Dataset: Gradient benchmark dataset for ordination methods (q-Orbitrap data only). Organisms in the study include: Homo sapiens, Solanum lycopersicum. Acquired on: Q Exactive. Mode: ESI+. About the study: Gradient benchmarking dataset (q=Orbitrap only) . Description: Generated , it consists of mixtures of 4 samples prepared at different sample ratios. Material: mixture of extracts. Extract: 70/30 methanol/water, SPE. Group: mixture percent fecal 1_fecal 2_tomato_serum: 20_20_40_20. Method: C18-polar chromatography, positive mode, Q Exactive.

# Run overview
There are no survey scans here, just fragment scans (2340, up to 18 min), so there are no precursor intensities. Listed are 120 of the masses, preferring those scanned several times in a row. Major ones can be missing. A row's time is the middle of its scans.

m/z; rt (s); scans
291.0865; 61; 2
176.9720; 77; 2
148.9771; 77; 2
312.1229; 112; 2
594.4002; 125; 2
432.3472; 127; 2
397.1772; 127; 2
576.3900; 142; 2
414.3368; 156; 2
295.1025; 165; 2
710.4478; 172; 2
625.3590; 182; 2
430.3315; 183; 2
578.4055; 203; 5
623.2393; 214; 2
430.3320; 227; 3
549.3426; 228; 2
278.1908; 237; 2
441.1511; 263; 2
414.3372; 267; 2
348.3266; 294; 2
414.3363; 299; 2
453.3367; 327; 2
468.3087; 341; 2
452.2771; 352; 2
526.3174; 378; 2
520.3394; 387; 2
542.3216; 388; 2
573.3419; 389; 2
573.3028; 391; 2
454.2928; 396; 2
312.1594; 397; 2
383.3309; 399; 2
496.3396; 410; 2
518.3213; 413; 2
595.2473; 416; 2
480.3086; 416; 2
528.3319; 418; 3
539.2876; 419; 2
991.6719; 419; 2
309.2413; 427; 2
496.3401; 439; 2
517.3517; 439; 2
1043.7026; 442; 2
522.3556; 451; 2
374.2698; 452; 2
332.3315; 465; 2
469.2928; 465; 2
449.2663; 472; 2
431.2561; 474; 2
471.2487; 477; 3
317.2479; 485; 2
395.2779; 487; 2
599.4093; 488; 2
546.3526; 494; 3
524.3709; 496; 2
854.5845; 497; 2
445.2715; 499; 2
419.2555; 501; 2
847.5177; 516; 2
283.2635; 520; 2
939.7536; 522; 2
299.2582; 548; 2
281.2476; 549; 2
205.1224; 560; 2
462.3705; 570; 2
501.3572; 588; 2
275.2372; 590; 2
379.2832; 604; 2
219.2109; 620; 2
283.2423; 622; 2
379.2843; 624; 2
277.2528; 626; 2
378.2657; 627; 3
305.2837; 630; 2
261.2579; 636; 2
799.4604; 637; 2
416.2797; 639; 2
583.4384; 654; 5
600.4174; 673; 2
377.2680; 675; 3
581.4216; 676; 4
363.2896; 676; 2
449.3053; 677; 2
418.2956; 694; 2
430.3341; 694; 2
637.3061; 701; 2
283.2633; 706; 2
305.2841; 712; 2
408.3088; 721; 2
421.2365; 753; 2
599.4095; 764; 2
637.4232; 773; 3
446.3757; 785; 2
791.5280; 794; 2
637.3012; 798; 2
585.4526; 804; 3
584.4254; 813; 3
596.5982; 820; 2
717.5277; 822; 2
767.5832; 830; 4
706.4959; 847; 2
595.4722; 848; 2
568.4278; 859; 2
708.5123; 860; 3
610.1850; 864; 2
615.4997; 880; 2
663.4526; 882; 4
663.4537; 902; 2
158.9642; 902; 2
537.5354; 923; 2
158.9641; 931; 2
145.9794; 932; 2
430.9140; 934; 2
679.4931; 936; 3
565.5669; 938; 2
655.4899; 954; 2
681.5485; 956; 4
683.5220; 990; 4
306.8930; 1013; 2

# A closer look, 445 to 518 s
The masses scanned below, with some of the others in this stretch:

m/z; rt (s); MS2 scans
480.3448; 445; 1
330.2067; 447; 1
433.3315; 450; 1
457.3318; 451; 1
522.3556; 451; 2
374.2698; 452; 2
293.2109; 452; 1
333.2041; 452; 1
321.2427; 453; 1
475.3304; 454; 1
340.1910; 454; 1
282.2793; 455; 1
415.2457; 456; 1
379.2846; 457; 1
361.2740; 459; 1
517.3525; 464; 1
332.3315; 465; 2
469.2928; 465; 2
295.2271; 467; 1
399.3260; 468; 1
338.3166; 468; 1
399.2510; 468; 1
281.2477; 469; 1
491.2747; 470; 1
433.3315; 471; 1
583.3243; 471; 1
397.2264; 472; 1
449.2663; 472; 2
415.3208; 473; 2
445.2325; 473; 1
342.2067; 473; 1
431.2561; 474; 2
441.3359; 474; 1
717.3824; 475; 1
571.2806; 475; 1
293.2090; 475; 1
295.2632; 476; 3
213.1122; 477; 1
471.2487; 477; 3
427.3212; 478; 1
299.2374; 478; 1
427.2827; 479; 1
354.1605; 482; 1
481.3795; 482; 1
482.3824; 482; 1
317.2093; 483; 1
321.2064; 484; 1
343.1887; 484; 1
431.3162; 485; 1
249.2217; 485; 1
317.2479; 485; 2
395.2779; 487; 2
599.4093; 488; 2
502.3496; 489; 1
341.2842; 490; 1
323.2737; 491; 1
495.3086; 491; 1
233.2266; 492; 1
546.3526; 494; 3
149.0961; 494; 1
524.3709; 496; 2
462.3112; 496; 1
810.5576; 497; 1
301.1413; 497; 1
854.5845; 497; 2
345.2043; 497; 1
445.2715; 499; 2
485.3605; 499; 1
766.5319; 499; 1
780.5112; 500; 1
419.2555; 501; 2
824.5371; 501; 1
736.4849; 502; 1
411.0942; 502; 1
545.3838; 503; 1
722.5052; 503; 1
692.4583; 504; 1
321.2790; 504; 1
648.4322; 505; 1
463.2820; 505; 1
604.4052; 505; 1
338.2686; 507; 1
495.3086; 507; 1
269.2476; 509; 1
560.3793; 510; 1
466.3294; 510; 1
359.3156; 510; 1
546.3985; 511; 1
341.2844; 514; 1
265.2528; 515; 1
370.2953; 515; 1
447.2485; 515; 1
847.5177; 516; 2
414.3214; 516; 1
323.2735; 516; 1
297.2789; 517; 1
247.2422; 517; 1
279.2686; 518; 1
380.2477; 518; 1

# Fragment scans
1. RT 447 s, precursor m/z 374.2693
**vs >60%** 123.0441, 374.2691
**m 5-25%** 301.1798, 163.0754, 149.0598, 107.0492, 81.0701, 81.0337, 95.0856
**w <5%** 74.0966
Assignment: Ion formula C23H36NO3+; adduct and structure open.
Fragment ions:
- 74.0966: C4H12N+
- 81.0337: C5H5O+
- 81.0701: C6H9+
- 95.0856: C7H11+
- 107.0492: C7H7O+
- 123.0441: C7H7O2+
- 149.0598: C9H9O2+
- 163.0754: C10H11O2+
- 301.1798: C19H25O3+
- 374.2691: precursor

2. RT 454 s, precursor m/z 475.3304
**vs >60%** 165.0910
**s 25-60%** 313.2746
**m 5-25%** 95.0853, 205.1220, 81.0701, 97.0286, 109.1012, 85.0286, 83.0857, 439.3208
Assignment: By mass alone: 109.1012 C8H13+, 97.0286 C5H5O2+, 95.0853 C7H11+, 85.0286 C4H5O2+, 83.0857 C6H11+, 81.0701 C6H9+. No confident formula. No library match.

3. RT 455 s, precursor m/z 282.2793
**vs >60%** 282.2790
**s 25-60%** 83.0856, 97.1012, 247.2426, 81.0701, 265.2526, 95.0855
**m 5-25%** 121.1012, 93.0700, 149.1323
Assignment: A weak lead: FA 18:1 amide, C18H35NO, [M+H]+.
Fragment ions:
- 81.0701: C6H9+
- 83.0856: C6H11+
- 93.0700: C7H9+
- 95.0855: C7H11+
- 97.1012: C7H13+
- 149.1323: C11H17+
- 247.2426: C18H31+
- 265.2526: C18H33O+
- 282.2790: precursor

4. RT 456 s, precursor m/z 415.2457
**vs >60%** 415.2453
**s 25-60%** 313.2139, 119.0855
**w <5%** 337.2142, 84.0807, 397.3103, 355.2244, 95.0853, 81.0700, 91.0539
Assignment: Likely formula C23H36O5 ([M+Na]+, ion C23H36NaO5+).
Fragment ions:
- 81.0700: C6H9+
- 91.0539: C7H7+
- 95.0853: C7H11+
- 119.0855: C9H11+
- 313.2139: C19H30NaO2+
- 337.2142: C21H30NaO2+
- 355.2244: C21H32NaO3+
- 415.2453: precursor

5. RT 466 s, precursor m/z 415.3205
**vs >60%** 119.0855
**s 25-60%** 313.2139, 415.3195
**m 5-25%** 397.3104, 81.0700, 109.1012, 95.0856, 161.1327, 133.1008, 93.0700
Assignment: Ion formula C27H43O3+; adduct and structure open. Class: Steroids and steroid derivatives. This scan alone may not settle the call.
Ranked candidates:
- CC(CCCC(C)C1CCC2C3=CC=C4CC(O)CCC4(C)C3CCC21C)C(=O)O as [M+H]+, p=6%
- trihydroxycholestanoic acid, CC(CCCC(C)C1CCC2C3C(O)CC4CC(O)CCC4(C)C3CC(O)C12C)C(=O)O as [M+H-2H2O]+, p=4%
- none of these, p=90%
Fragment ions:
- 81.0700: C6H9+
- 93.0700: C7H9+
- 95.0856: C7H11+
- 109.1012: C8H13+
- 119.0855: C9H11+
- 133.1008: C10H13+
- 161.1327: C12H17+
- 397.3104: C27H41O2+
- 415.3195: precursor

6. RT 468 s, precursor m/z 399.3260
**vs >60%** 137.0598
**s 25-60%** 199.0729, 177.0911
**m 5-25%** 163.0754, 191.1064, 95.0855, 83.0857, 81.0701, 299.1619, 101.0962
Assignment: Likely formula C27H42O2 ([M+H]+, ion C27H43O2+). Class: Prenol lipids.
Fragment ions:
- 81.0701: C6H9+
- 83.0857: C6H11+
- 95.0855: C7H11+
- 101.0962: C6H13O+
- 137.0598: C8H9O2+
- 163.0754: C10H11O2+
- 177.0911: C11H13O2+
- 191.1064: C12H15O2+

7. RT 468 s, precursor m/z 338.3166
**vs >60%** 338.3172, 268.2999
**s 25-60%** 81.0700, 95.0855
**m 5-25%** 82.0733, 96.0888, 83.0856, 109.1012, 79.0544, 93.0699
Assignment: By mass alone: 109.1012 C8H13+, 95.0855 C7H11+, 93.0699 C7H9+, 83.0856 C6H11+, 81.0700 C6H9+, 79.0544 C6H7+. Ranked ion formulas (unconfirmed): C20H40N3O+, score 0.41. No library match.

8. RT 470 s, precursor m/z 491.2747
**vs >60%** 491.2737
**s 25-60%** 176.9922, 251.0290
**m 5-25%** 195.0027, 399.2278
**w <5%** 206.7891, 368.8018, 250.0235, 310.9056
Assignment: Likely the lipid LPG O-16:1 (C22H45O8P, [M+Na]+).
Fragment ions:
- 176.9922: C3H7NaO5P+
- 195.0027: C3H9NaO6P+
- 251.0290: C6H13NaO7P+
- 399.2278: C19H37NaO5P+
- 491.2737: precursor

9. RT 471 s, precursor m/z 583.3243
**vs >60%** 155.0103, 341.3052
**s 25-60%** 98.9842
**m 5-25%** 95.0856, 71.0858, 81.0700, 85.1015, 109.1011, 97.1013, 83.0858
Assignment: Likely the lipid LPI 18:0 (C27H53O12P, [M+H-H2O]+).
Fragment ions:
- 71.0858: C5H11+
- 81.0700: C6H9+
- 83.0858: C6H11+
- 85.1015: C6H13+
- 95.0856: C7H11+
- 97.1013: C7H13+
- 98.9842: H4O4P+
- 109.1011: C8H13+
- 155.0103: C3H8O5P+
- 341.3052: C21H41O3+

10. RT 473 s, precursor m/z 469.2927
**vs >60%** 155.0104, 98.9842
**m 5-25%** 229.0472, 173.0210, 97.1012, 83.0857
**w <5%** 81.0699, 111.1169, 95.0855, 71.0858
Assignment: Comes out with scan 8, and together they fit one molecule, C22H45O8P, as [M+Na]+ there and [M+H]+ here. Lipid LPG O-16:1 (C22H45O8P, [M+H]+); chains and positions are not fixed.
Fragment ions:
- 83.0857: C6H11+
- 97.1012: C7H13+
- 98.9842: H4O4P+
- 155.0104: C3H8O5P+
- 173.0210: C3H10O6P+
- 229.0472: C6H14O7P+

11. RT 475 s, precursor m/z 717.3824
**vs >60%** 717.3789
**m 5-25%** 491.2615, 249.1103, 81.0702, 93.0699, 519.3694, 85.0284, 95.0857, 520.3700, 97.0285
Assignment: Ion formula probably C37H58NaO12+.
Fragment ions:
- 81.0702: C6H9+
- 85.0284: C4H5O2+
- 93.0699: C7H9+
- 95.0857: C7H11+
- 97.0285: C5H5O2+
- 249.1103: C12H18NaO4+
- 491.2615: C25H40NaO8+
- 519.3694: C31H51O6+
- 717.3789: precursor

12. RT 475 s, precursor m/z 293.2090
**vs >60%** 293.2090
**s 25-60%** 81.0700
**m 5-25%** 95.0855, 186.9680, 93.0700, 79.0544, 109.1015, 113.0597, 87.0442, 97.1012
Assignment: By mass alone: 113.0597 C6H9O2+, 109.1015 C8H13+, 97.1012 C7H13+, 95.0855 C7H11+, 93.0700 C7H9+, 87.0442 C4H7O2+, 81.0700 C6H9+, 79.0544 C6H7+. No confident formula. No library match.

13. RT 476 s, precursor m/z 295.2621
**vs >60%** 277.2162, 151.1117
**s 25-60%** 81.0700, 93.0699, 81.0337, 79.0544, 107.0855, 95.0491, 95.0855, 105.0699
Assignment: Ion formula C19H35O2+; adduct and structure open.
Fragment ions:
- 79.0544: C6H7+
- 81.0337: C5H5O+
- 81.0700: C6H9+
- 93.0699: C7H9+
- 95.0491: C6H7O+
- 95.0855: C7H11+
- 105.0699: C8H9+
- 107.0855: C8H11+
- 151.1117: C10H15O+

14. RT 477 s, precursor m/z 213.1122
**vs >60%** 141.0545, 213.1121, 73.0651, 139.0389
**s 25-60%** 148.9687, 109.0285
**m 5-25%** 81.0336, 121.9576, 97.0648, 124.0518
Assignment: Likely formula C11H16O4 ([M+H]+, ion C11H17O4+).
Fragment ions:
- 73.0651: C4H9O+
- 81.0336: C5H5O+
- 97.0648: C6H9O+
- 109.0285: C6H5O2+
- 124.0518: C7H8O2+•
- 139.0389: C7H7O3+
- 141.0545: C7H9O3+
- 213.1121: precursor

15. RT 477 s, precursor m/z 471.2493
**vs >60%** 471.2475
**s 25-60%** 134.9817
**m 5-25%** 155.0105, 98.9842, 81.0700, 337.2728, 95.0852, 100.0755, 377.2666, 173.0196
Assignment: Tentatively CCCCCC=CCC=CCCCCCCCC(=O)OCC(O)COP(=O)(O)OC or a related isomer (C22H41O7P, [M+Na]+). This scan alone may not settle the call.
Ranked candidates for C22H41O7P [M+Na]+:
- CCCCCC=CCC=CCCCCCCCC(=O)OCC(O)COP(=O)(O)OC, p=35%
- CCCCCC=CCC=CCCCCCCCC(=O)OC(CO)COP(=O)(O)OC (in silico), p=5%
- none of these, p=60%
Fragment ions:
- 81.0700: C6H9+
- 95.0852: C7H11+
- 134.9817: CH5NaO4P+
- 337.2728: C21H37O3+
- 377.2666: C21H38NaO4+
- 471.2475: precursor

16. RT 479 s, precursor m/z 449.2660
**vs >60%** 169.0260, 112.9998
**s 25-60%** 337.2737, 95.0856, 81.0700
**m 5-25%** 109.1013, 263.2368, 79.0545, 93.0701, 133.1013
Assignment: Tentatively CCCCCC=CCC=CCCCCCCCC(=O)OCC(O)COP(=O)(O)OC or a related isomer (C22H41O7P, [M+H]+). Class: Glycerophospholipids.
Ranked candidates for C22H41O7P [M+H]+:
- CCCCCC=CCC=CCCCCCCCC(=O)OCC(O)COP(=O)(O)OC, p=26%
- CCCCCC=CCC=CCCCCCCCC(=O)OC(CO)COP(=O)(O)OC (in silico), p=5%
- none of these, p=69%
Fragment ions:
- 79.0545: C6H7+
- 81.0700: C6H9+
- 93.0701: C7H9+
- 95.0856: C7H11+
- 109.1013: C8H13+
- 112.9998: CH6O4P+
- 133.1013: C10H13+
- 169.0260: C4H10O5P+
- 263.2368: C18H31O+
- 337.2737: C21H37O3+

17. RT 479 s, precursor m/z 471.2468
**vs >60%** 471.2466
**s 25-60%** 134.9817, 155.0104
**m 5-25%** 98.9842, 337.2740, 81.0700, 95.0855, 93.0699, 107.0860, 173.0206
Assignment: Ion formula probably C22H41NaO7P+. This scan alone may not settle the call.
Ranked candidates for C22H41O7P [M+Na]+:
- CCCCCC=CCC=CCCCCCCCC(=O)OCC(O)COP(=O)(O)OC, p=27%
- CCCCCC=CCC=CCCCCCCCC(=O)OC(CO)COP(=O)(O)OC (in silico), p=4%
- none of these, p=69%
Fragment ions:
- 81.0700: C6H9+
- 93.0699: C7H9+
- 95.0855: C7H11+
- 107.0860: C8H11+
- 134.9817: CH5NaO4P+
- 337.2740: C21H37O3+
- 471.2466: precursor

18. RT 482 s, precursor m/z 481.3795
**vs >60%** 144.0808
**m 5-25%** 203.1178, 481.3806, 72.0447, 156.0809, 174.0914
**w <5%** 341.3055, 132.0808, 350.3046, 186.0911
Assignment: Likely formula C31H48N2O2 ([M+H]+, ion C31H49N2O2+).
Fragment ions:
- 72.0447: C3H6NO+
- 144.0808: C10H10N+
- 156.0809: C11H10N+
- 174.0914: C11H12NO+
- 203.1178: C12H15N2O+
- 481.3806: precursor

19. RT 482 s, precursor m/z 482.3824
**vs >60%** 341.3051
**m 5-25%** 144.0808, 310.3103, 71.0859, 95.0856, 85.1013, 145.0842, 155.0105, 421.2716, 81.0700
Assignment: Ion formula probably C31H49N2O2+. What was isolated is the M+1 isotope of that ion.

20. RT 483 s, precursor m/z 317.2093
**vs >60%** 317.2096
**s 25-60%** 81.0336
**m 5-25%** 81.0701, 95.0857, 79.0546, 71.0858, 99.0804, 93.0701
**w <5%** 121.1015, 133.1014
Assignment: Likely formula C18H30O3 ([M+Na]+, ion C18H30NaO3+).
Fragment ions:
- 71.0858: C5H11+
- 79.0546: C6H7+
- 81.0336: C5H5O+
- 81.0701: C6H9+
- 93.0701: C7H9+
- 95.0857: C7H11+
- 99.0804: C6H11O+
- 133.1014: C10H13+
- 317.2096: precursor

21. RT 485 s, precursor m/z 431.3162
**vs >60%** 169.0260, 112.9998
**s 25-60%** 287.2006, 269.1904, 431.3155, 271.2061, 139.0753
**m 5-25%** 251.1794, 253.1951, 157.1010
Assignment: Ion formula C27H43O4+; adduct and structure open.
Fragment ions:
- 139.0753: C8H11O2+
- 157.1010: C12H13+
- 253.1951: C19H25+
- 269.1904: C19H25O+
- 271.2061: C19H27O+
- 287.2006: C19H27O2+
- 431.3155: precursor

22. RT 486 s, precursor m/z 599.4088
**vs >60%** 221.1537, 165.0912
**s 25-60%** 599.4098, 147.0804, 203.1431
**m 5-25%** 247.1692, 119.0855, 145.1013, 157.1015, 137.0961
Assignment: Ion formula probably C40H55O4+.
Fragment ions:
- 119.0855: C9H11+
- 137.0961: C9H13O+
- 145.1013: C11H13+
- 147.0804: C10H11O+
- 157.1015: C12H13+
- 165.0912: C10H13O2+
- 203.1431: C14H19O+
- 221.1537: C14H21O2+
- 247.1692: C16H23O2+
- 599.4098: precursor

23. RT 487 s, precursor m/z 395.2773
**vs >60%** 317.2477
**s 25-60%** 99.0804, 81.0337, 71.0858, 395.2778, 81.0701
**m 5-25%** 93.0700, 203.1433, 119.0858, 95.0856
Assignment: By mass alone: 119.0858 C9H11+, 99.0804 C6H11O+, 95.0856 C7H11+, 93.0700 C7H9+, 81.0701 C6H9+, 81.0337 C5H5O+, 71.0858 C5H11+. Ranked ion formulas (unconfirmed): C21H40NaO5+, score 0.13. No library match.

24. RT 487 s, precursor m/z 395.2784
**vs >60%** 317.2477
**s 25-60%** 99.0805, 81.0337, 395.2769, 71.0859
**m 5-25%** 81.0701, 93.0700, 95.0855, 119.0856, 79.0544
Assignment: Ion formula probably C23H39O5+. Another ion of the same compound would help confirm this.
Fragment ions:
- 71.0859: C5H11+
- 79.0544: C6H7+
- 81.0337: C5H5O+
- 81.0701: C6H9+
- 93.0700: C7H9+
- 95.0855: C7H11+
- 99.0805: C6H11O+
- 119.0856: C9H11+
- 317.2477: C21H33O2+
- 395.2769: precursor

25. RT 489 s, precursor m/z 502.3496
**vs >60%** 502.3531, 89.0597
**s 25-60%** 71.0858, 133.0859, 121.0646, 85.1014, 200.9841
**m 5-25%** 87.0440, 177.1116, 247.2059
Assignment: By mass alone: 133.0859 C6H13O3+, 121.0646 C8H9O+, 89.0597 C4H9O2+, 87.0440 C4H7O2+, 85.1014 C6H13+, 71.0858 C5H11+. Commonly read as 133.0859 (polyethylene glycol unit), 89.0597 (polyethylene glycol unit), though other structures fit. No confident formula. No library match.

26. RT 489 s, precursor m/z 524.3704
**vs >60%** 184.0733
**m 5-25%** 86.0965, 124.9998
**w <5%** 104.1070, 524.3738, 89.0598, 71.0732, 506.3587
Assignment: [M+H]+ of LPC 18:0, C26H54NO7P (rule-based lipid annotation).
Fragment ions:
- 86.0965: C5H12N+
- 124.9998: C2H6O4P+
- 184.0733: C5H15NO4P+
- 524.3738: precursor

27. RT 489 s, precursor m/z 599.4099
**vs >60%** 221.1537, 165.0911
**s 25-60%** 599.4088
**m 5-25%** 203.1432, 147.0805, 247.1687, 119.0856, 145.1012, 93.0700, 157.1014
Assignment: Ion formula probably C40H55O4+.
Fragment ions:
- 93.0700: C7H9+
- 119.0856: C9H11+
- 145.1012: C11H13+
- 147.0805: C10H11O+
- 157.1014: C12H13+
- 165.0911: C10H13O2+
- 203.1432: C14H19O+
- 221.1537: C14H21O2+
- 247.1687: C16H23O2+
- 599.4088: precursor

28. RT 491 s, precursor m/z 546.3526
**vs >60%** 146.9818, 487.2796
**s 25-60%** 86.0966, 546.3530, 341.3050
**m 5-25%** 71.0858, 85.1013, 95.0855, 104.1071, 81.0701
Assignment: Appears at about the same time as scan 26, and the two masses fit one molecule, C26H54NO7P, as [M+H]+ there and [M+Na]+ here. So this ion is probably C26H54NNaO7P+.
Fragment ions:
- 71.0858: C5H11+
- 81.0701: C6H9+
- 85.1013: C6H13+
- 86.0966: C5H12N+
- 95.0855: C7H11+
- 104.1071: C5H14NO+
- 146.9818: C2H5NaO4P+
- 341.3050: C21H41O3+
- 487.2796: C23H45NaO7P+
- 546.3530: precursor

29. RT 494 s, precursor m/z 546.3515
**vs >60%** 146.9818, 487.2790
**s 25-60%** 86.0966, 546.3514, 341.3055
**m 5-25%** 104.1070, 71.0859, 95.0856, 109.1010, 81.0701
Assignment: Appears at about the same time as scan 26, and the two masses fit one molecule, C26H54NO7P, as [M+H]+ there and [M+Na]+ here. That would make the ion C26H54NNaO7P+.
Fragment ions:
- 71.0859: C5H11+
- 81.0701: C6H9+
- 86.0966: C5H12N+
- 95.0856: C7H11+
- 104.1070: C5H14NO+
- 109.1010: C8H13+
- 146.9818: C2H5NaO4P+
- 341.3055: C21H41O3+
- 487.2790: C23H45NaO7P+
- 546.3514: precursor

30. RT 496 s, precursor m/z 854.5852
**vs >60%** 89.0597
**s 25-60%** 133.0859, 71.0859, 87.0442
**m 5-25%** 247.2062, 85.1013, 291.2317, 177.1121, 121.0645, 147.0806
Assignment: Tentatively CCCCCCCCCc1ccc(OCCOCCOCCOCCOCCOCCOCCOCCOCCOCCOCCOCCOCCOCCO)cc1 or a related isomer (C43H80O15, [M+NH4]+).
Ranked candidates for C43H80O15 [M+NH4]+:
- CCCCCCCCCc1ccc(OCCOCCOCCOCCOCCOCCOCCOCCOCCOCCOCCOCCOCCOCCO)cc1, p=17%
- CCC(C)CCC(CC)c1ccc(OCCOCCOCCOCCOCCOCCOCCOCCOCCOCCOCCOCCOCCOCCO)cc1, p=6%
- CCCCCCC(C)(C)c1ccc(OCCOCCOCCOCCOCCOCCOCCOCCOCCOCCOCCOCCOCCOCCO)cc1, p=4%
- none of these, p=73%
Fragment ions:
- 71.0859: C5H11+
- 85.1013: C6H13+
- 87.0442: C4H7O2+
- 89.0597: C4H9O2+
- 121.0645: C8H9O+
- 133.0859: C6H13O3+
- 147.0806: C10H11O+
- 177.1121: C8H17O4+
- 247.2062: C17H27O+
- 291.2317: C19H31O2+

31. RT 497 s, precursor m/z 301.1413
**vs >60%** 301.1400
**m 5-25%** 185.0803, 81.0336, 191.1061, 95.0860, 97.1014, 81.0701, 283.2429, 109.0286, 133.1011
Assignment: Ion formula probably C16H22NaO4+.
Fragment ions:
- 81.0336: C5H5O+
- 81.0701: C6H9+
- 95.0860: C7H11+
- 97.1014: C7H13+
- 109.0286: C6H5O2+
- 133.1011: C10H13+
- 185.0803: C9H13O4+
- 191.1061: C12H15O2+
- 301.1400: precursor

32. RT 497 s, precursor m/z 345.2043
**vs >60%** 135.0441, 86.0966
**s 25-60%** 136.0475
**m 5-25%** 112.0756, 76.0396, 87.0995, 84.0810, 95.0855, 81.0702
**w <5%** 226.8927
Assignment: By mass alone: 112.0756 C6H10NO+, 95.0855 C7H11+, 86.0966 C5H12N+, 84.0810 C5H10N+, 81.0702 C6H9+, 76.0396 C2H6NO2+. Commonly read as 86.0966 (leucine or isoleucine immonium), though other structures fit. No confident formula. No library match.

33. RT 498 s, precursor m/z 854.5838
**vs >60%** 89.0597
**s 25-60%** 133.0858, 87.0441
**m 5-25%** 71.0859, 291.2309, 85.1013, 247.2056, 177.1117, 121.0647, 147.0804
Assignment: Tentatively CCCCCCCCCc1ccc(OCCOCCOCCOCCOCCOCCOCCOCCOCCOCCOCCOCCOCCOCCO)cc1 or a related isomer (C43H80O15, [M+NH4]+). Class: Phenol ethers.
Ranked candidates for C43H80O15 [M+NH4]+:
- CCCCCCCCCc1ccc(OCCOCCOCCOCCOCCOCCOCCOCCOCCOCCOCCOCCOCCOCCO)cc1, p=17%
- CCC(C)CCC(CC)c1ccc(OCCOCCOCCOCCOCCOCCOCCOCCOCCOCCOCCOCCOCCOCCO)cc1, p=6%
- CCCCCCC(C)(C)c1ccc(OCCOCCOCCOCCOCCOCCOCCOCCOCCOCCOCCOCCOCCOCCO)cc1, p=4%
- none of these, p=73%
Fragment ions:
- 71.0859: C5H11+
- 85.1013: C6H13+
- 87.0441: C4H7O2+
- 89.0597: C4H9O2+
- 121.0647: C8H9O+
- 133.0858: C6H13O3+
- 147.0804: C10H11O+
- 177.1117: C8H17O4+
- 247.2056: C17H27O+
- 291.2309: C19H31O2+

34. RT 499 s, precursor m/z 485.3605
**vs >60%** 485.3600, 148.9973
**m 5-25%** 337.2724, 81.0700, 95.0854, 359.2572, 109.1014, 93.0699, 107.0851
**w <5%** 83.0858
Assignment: By mass alone: 109.1014 C8H13+, 107.0851 C8H11+, 95.0854 C7H11+, 93.0699 C7H9+, 83.0858 C6H11+, 81.0700 C6H9+. No confident formula. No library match.

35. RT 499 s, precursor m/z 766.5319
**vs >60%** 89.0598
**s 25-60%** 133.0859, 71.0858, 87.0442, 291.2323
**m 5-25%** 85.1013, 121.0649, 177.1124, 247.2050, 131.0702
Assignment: Tentatively CCCCCCCCCc1ccc(OCCOCCOCCOCCOCCOCCOCCOCCOCCOCCOCCOCCO)cc1 or a related isomer (C39H72O13, [M+NH4]+).
Ranked candidates for C39H72O13 [M+NH4]+:
- CCCCCCCCCc1ccc(OCCOCCOCCOCCOCCOCCOCCOCCOCCOCCOCCOCCO)cc1, p=17%
- CCCCCCC(C)(C)c1ccc(OCCOCCOCCOCCOCCOCCOCCOCCOCCOCCOCCOCCO)cc1, p=4%
- none of these, p=79%
Fragment ions:
- 71.0858: C5H11+
- 85.1013: C6H13+
- 87.0442: C4H7O2+
- 89.0598: C4H9O2+
- 121.0649: C8H9O+
- 131.0702: C6H11O3+
- 133.0859: C6H13O3+
- 177.1124: C8H17O4+
- 247.2050: C17H27O+
- 291.2323: C19H31O2+

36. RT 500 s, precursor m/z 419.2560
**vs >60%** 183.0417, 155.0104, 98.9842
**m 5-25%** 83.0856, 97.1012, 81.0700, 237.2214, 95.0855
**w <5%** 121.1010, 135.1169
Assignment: Ranked ion formulas (unconfirmed): C21H40O6P+, score 0.67; C26H36NaO3+, score 0.10. If right, neutral C21H39O6P, [M+H]+. If C21H40O6P+: fragments: 237.2214 C16H29O+, 183.0417 C5H12O5P+, 155.0104 C3H8O5P+, 98.9842 H4O4P+, 97.1012 C7H13+, 95.0855 C7H11+, 83.0856 C6H11+, 81.0700 C6H9+. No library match. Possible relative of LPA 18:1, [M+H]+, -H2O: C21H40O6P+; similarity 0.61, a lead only.

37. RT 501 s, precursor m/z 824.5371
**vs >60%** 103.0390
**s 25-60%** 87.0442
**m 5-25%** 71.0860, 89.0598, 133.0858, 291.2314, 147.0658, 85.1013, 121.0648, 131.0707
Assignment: Tentatively CCCCCCCCCc1ccc(OCCOCCOCCOCCOCCOCCOCCOCCOCCOCCOCCOCCOCC(=O)O)cc1 or a related isomer (C41H74O15, [M+NH4]+). Class: Phenol ethers.
Ranked candidates for C41H74O15 [M+NH4]+:
- CCCCCCCCCc1ccc(OCCOCCOCCOCCOCCOCCOCCOCCOCCOCCOCCOCCOCC(=O)O)cc1, p=37%
- CCC(C)CCC(CC)c1ccc(OCCOCCOCCOCCOCCOCCOCCOCCOCCOCCOCCOCCOCC(=O)O)cc1, p=6%
- CCCCCCCCc1ccc(OCCOCCOCCOCCOCCOCCOCCOCCOCCOCCOCCOCCOCC(=O)OC)cc1, p=3%
- none of these, p=54%
Fragment ions:
- 71.0860: C5H11+
- 85.1013: C6H13+
- 87.0442: C4H7O2+
- 89.0598: C4H9O2+
- 103.0390: C4H7O3+
- 121.0648: C8H9O+
- 131.0707: C6H11O3+
- 133.0858: C6H13O3+
- 147.0658: C6H11O4+
- 291.2314: C19H31O2+

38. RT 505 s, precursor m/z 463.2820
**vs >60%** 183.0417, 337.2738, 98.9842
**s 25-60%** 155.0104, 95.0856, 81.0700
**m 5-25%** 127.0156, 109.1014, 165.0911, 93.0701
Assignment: Tentatively CCCCCC=CCC=CCCCCCCCC(=O)OCC(O)COP(=O)(O)OCC or a related isomer (C23H43O7P, [M+H]+). Class: Glycerophospholipids.
Ranked candidates for C23H43O7P [M+H]+:
- CCCCCC=CCC=CCCCCCCCC(=O)OCC(O)COP(=O)(O)OCC, p=42%
- CCCCCC=CCC=CCCCCCCCC(=O)OC(CO)COP(=O)(O)OCC (in silico), p=3%
- none of these, p=55%
Fragment ions:
- 81.0700: C6H9+
- 93.0701: C7H9+
- 95.0856: C7H11+
- 98.9842: H4O4P+
- 109.1014: C8H13+
- 127.0156: C2H8O4P+
- 155.0104: C3H8O5P+
- 165.0911: C10H13O2+
- 183.0417: C5H12O5P+
- 337.2738: C21H37O3+

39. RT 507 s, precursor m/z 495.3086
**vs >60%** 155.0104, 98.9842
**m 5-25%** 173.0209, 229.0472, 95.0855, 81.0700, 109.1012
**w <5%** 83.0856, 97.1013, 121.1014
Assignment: Likely formula C24H47O8P ([M+H]+, ion C24H48O8P+). Class: Glycerophospholipids.
Fragment ions:
- 81.0700: C6H9+
- 83.0856: C6H11+
- 95.0855: C7H11+
- 98.9842: H4O4P+
- 109.1012: C8H13+
- 155.0104: C3H8O5P+
- 173.0209: C3H10O6P+
- 229.0472: C6H14O7P+

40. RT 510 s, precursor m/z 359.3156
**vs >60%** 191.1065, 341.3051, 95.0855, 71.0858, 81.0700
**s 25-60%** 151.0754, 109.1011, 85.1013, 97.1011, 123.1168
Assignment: Ion formula C21H43O4+; adduct and structure open. Class: Glycerolipids.
Fragment ions:
- 71.0858: C5H11+
- 81.0700: C6H9+
- 85.1013: C6H13+
- 95.0855: C7H11+
- 97.1011: C7H13+
- 109.1011: C8H13+
- 123.1168: C9H15+
- 341.3051: C21H41O3+

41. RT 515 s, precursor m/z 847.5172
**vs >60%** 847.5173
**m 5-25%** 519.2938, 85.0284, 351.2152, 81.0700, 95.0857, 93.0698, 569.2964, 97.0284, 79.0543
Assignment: Likely formula C45H76O13 ([M+Na]+, ion C45H76NaO13+). This scan alone may not settle the call.
Fragment ions:
- 79.0543: C6H7+
- 81.0700: C6H9+
- 85.0284: C4H5O2+
- 93.0698: C7H9+
- 95.0857: C7H11+
- 97.0284: C5H5O2+
- 351.2152: C18H32NaO5+
- 569.2964: C29H45O11+
- 847.5173: precursor

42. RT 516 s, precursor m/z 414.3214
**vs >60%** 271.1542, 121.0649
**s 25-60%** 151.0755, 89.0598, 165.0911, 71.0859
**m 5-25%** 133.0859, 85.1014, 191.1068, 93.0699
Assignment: Tentatively nonoxynol 4, CCCCCCCCCc1ccc(OCCOCCOCCOCCO)cc1 or a related isomer (C23H40O5, [M+NH4]+).
Fragment ions:
- 71.0859: C5H11+
- 85.1014: C6H13+
- 93.0699: C7H9+
- 121.0649: C8H9O+
- 151.0755: C9H11O2+
- 165.0911: C10H13O2+
- 191.1068: C12H15O2+
- 271.1542: C14H23O5+

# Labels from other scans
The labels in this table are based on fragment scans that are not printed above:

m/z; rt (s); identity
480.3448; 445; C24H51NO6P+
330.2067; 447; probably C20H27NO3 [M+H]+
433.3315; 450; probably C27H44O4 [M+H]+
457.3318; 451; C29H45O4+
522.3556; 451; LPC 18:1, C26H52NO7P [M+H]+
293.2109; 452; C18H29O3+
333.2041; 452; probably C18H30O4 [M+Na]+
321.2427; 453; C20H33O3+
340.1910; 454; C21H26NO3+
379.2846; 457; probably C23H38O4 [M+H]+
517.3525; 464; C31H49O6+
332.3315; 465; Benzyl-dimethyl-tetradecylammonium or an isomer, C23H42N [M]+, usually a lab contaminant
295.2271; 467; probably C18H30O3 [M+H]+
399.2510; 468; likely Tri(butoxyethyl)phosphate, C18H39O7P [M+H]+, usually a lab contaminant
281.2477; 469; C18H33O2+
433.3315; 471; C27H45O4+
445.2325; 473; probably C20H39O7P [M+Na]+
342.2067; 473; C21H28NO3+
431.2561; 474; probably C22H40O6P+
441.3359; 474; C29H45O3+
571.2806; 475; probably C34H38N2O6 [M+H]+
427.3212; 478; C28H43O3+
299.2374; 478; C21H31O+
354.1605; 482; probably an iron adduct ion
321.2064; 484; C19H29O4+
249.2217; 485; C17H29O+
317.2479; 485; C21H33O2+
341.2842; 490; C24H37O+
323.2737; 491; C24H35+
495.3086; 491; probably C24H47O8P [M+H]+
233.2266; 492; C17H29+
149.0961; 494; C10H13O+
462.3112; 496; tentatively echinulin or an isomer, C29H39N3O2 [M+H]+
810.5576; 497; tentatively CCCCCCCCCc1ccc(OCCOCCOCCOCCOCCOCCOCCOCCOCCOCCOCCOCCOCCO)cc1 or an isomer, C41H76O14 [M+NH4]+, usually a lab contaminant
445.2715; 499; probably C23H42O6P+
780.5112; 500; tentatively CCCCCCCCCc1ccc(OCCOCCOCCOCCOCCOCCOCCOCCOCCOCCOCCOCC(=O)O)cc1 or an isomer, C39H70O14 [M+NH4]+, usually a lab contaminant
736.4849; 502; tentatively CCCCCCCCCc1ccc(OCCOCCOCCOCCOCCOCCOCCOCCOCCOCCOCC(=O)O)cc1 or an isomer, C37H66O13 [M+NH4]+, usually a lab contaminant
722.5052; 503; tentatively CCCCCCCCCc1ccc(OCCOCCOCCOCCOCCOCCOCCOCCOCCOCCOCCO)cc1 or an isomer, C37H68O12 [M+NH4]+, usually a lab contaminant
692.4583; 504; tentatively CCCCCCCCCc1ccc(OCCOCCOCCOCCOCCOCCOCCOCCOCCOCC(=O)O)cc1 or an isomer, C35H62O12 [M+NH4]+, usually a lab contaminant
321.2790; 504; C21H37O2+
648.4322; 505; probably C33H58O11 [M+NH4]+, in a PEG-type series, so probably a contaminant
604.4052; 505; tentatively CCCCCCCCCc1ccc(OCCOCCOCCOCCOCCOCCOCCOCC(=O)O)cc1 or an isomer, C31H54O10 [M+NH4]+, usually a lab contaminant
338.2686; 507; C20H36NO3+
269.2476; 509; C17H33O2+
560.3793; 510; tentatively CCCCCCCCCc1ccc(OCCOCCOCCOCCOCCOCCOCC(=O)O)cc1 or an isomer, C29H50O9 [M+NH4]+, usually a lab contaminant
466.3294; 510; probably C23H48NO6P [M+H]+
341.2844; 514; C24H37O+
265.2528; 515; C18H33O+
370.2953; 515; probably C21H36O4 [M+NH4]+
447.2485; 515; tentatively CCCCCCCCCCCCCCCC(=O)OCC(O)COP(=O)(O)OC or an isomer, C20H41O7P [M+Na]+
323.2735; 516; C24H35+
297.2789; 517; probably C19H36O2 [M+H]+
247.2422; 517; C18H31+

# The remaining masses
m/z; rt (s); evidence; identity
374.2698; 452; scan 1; C23H36NO3+
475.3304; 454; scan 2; unassigned
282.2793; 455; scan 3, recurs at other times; tentatively FA 18:1 amide, C18H35NO [M+H]+, usually a lab contaminant (perhaps background, or a peak's tail)
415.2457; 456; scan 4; probably C23H36O5 [M+Na]+
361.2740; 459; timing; probably [M+H-H2O]+ of the molecule that gives 379.2846 (C23H38O4)
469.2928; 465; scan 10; LPG O-16:1, C22H45O8P [M+H]+
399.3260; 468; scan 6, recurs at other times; probably C27H42O2 [M+H]+ (perhaps background, or a peak's tail)
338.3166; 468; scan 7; unassigned
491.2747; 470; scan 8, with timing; probably [M+Na]+ of the molecule that gives 469.2928 (LPG O-16:1)
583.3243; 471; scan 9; likely LPI 18:0, C27H53O12P [M+H-H2O]+
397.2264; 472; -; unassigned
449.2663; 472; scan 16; tentatively CCCCCC=CCC=CCCCCCCCC(=O)OCC(O)COP(=O)(O)OC or an isomer, C22H41O7P [M+H]+
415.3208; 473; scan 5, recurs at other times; probably C27H43O3+ (perhaps background, or a peak's tail)
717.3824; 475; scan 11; tentatively C37H58NaO12+
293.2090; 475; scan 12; unassigned
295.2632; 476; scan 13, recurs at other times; C19H35O2+ (perhaps background, or a peak's tail)
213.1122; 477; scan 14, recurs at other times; probably C11H16O4 [M+H]+ (perhaps background, or a peak's tail)
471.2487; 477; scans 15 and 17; tentatively CCCCCC=CCC=CCCCCCCCC(=O)OCC(O)COP(=O)(O)OC or an isomer, C22H41O7P [M+Na]+
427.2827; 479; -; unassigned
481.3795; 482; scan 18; probably C31H48N2O2 [M+H]+
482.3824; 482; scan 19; perhaps an isotope peak of C31H49N2O2+
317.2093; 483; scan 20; probably C18H30O3 [M+Na]+
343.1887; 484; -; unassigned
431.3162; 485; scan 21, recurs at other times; C27H43O4+ (perhaps background, or a peak's tail)
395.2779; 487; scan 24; tentatively C23H39O5+
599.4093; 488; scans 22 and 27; tentatively C40H55O4+
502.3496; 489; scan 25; unassigned
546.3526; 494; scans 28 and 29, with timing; probably [M+Na]+ of the molecule that gives 524.3709 (LPC 18:0)
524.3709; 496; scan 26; LPC 18:0, C26H54NO7P [M+H]+
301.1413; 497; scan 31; tentatively C16H22NaO4+
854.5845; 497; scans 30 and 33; tentatively CCCCCCCCCc1ccc(OCCOCCOCCOCCOCCOCCOCCOCCOCCOCCOCCOCCOCCOCCO)cc1 or an isomer, C43H80O15 [M+NH4]+, usually a lab contaminant
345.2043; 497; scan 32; unassigned
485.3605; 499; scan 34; unassigned
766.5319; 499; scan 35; tentatively CCCCCCCCCc1ccc(OCCOCCOCCOCCOCCOCCOCCOCCOCCOCCOCCOCCO)cc1 or an isomer, C39H72O13 [M+NH4]+, usually a lab contaminant
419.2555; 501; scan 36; unassigned
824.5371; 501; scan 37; tentatively CCCCCCCCCc1ccc(OCCOCCOCCOCCOCCOCCOCCOCCOCCOCCOCCOCCOCC(=O)O)cc1 or an isomer, C41H74O15 [M+NH4]+, usually a lab contaminant
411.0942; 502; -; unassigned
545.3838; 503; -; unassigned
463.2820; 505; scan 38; tentatively CCCCCC=CCC=CCCCCCCCC(=O)OCC(O)COP(=O)(O)OCC or an isomer, C23H43O7P [M+H]+
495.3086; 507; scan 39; probably C24H47O8P [M+H]+
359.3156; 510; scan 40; C21H43O4+
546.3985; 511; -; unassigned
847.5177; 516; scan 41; probably C45H76O13 [M+Na]+
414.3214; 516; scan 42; tentatively nonoxynol 4 or an isomer, C23H40O5 [M+NH4]+, usually a lab contaminant
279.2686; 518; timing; probably [M+H-H2O]+ of the molecule that gives 297.2789 (C19H36O2)
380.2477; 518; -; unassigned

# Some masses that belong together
- At 457 s, 2 masses probably come from one molecule, C23H38O4: 379.2846 [M+H]+ and 361.2740 [M+H-H2O]+.
- At 465 s, 2 masses probably come from one molecule, LPG O-16:1 (C22H45O8P): 469.2928 [M+H]+ and 491.2747 [M+Na]+.
- At 496 s, 2 masses probably come from one molecule, LPC 18:0 (C26H54NO7P): 524.3709 [M+H]+ and 546.3526 [M+Na]+.
- At 517 s, 2 masses probably come from one molecule, C19H36O2: 297.2789 [M+H]+ and 279.2686 [M+H-H2O]+.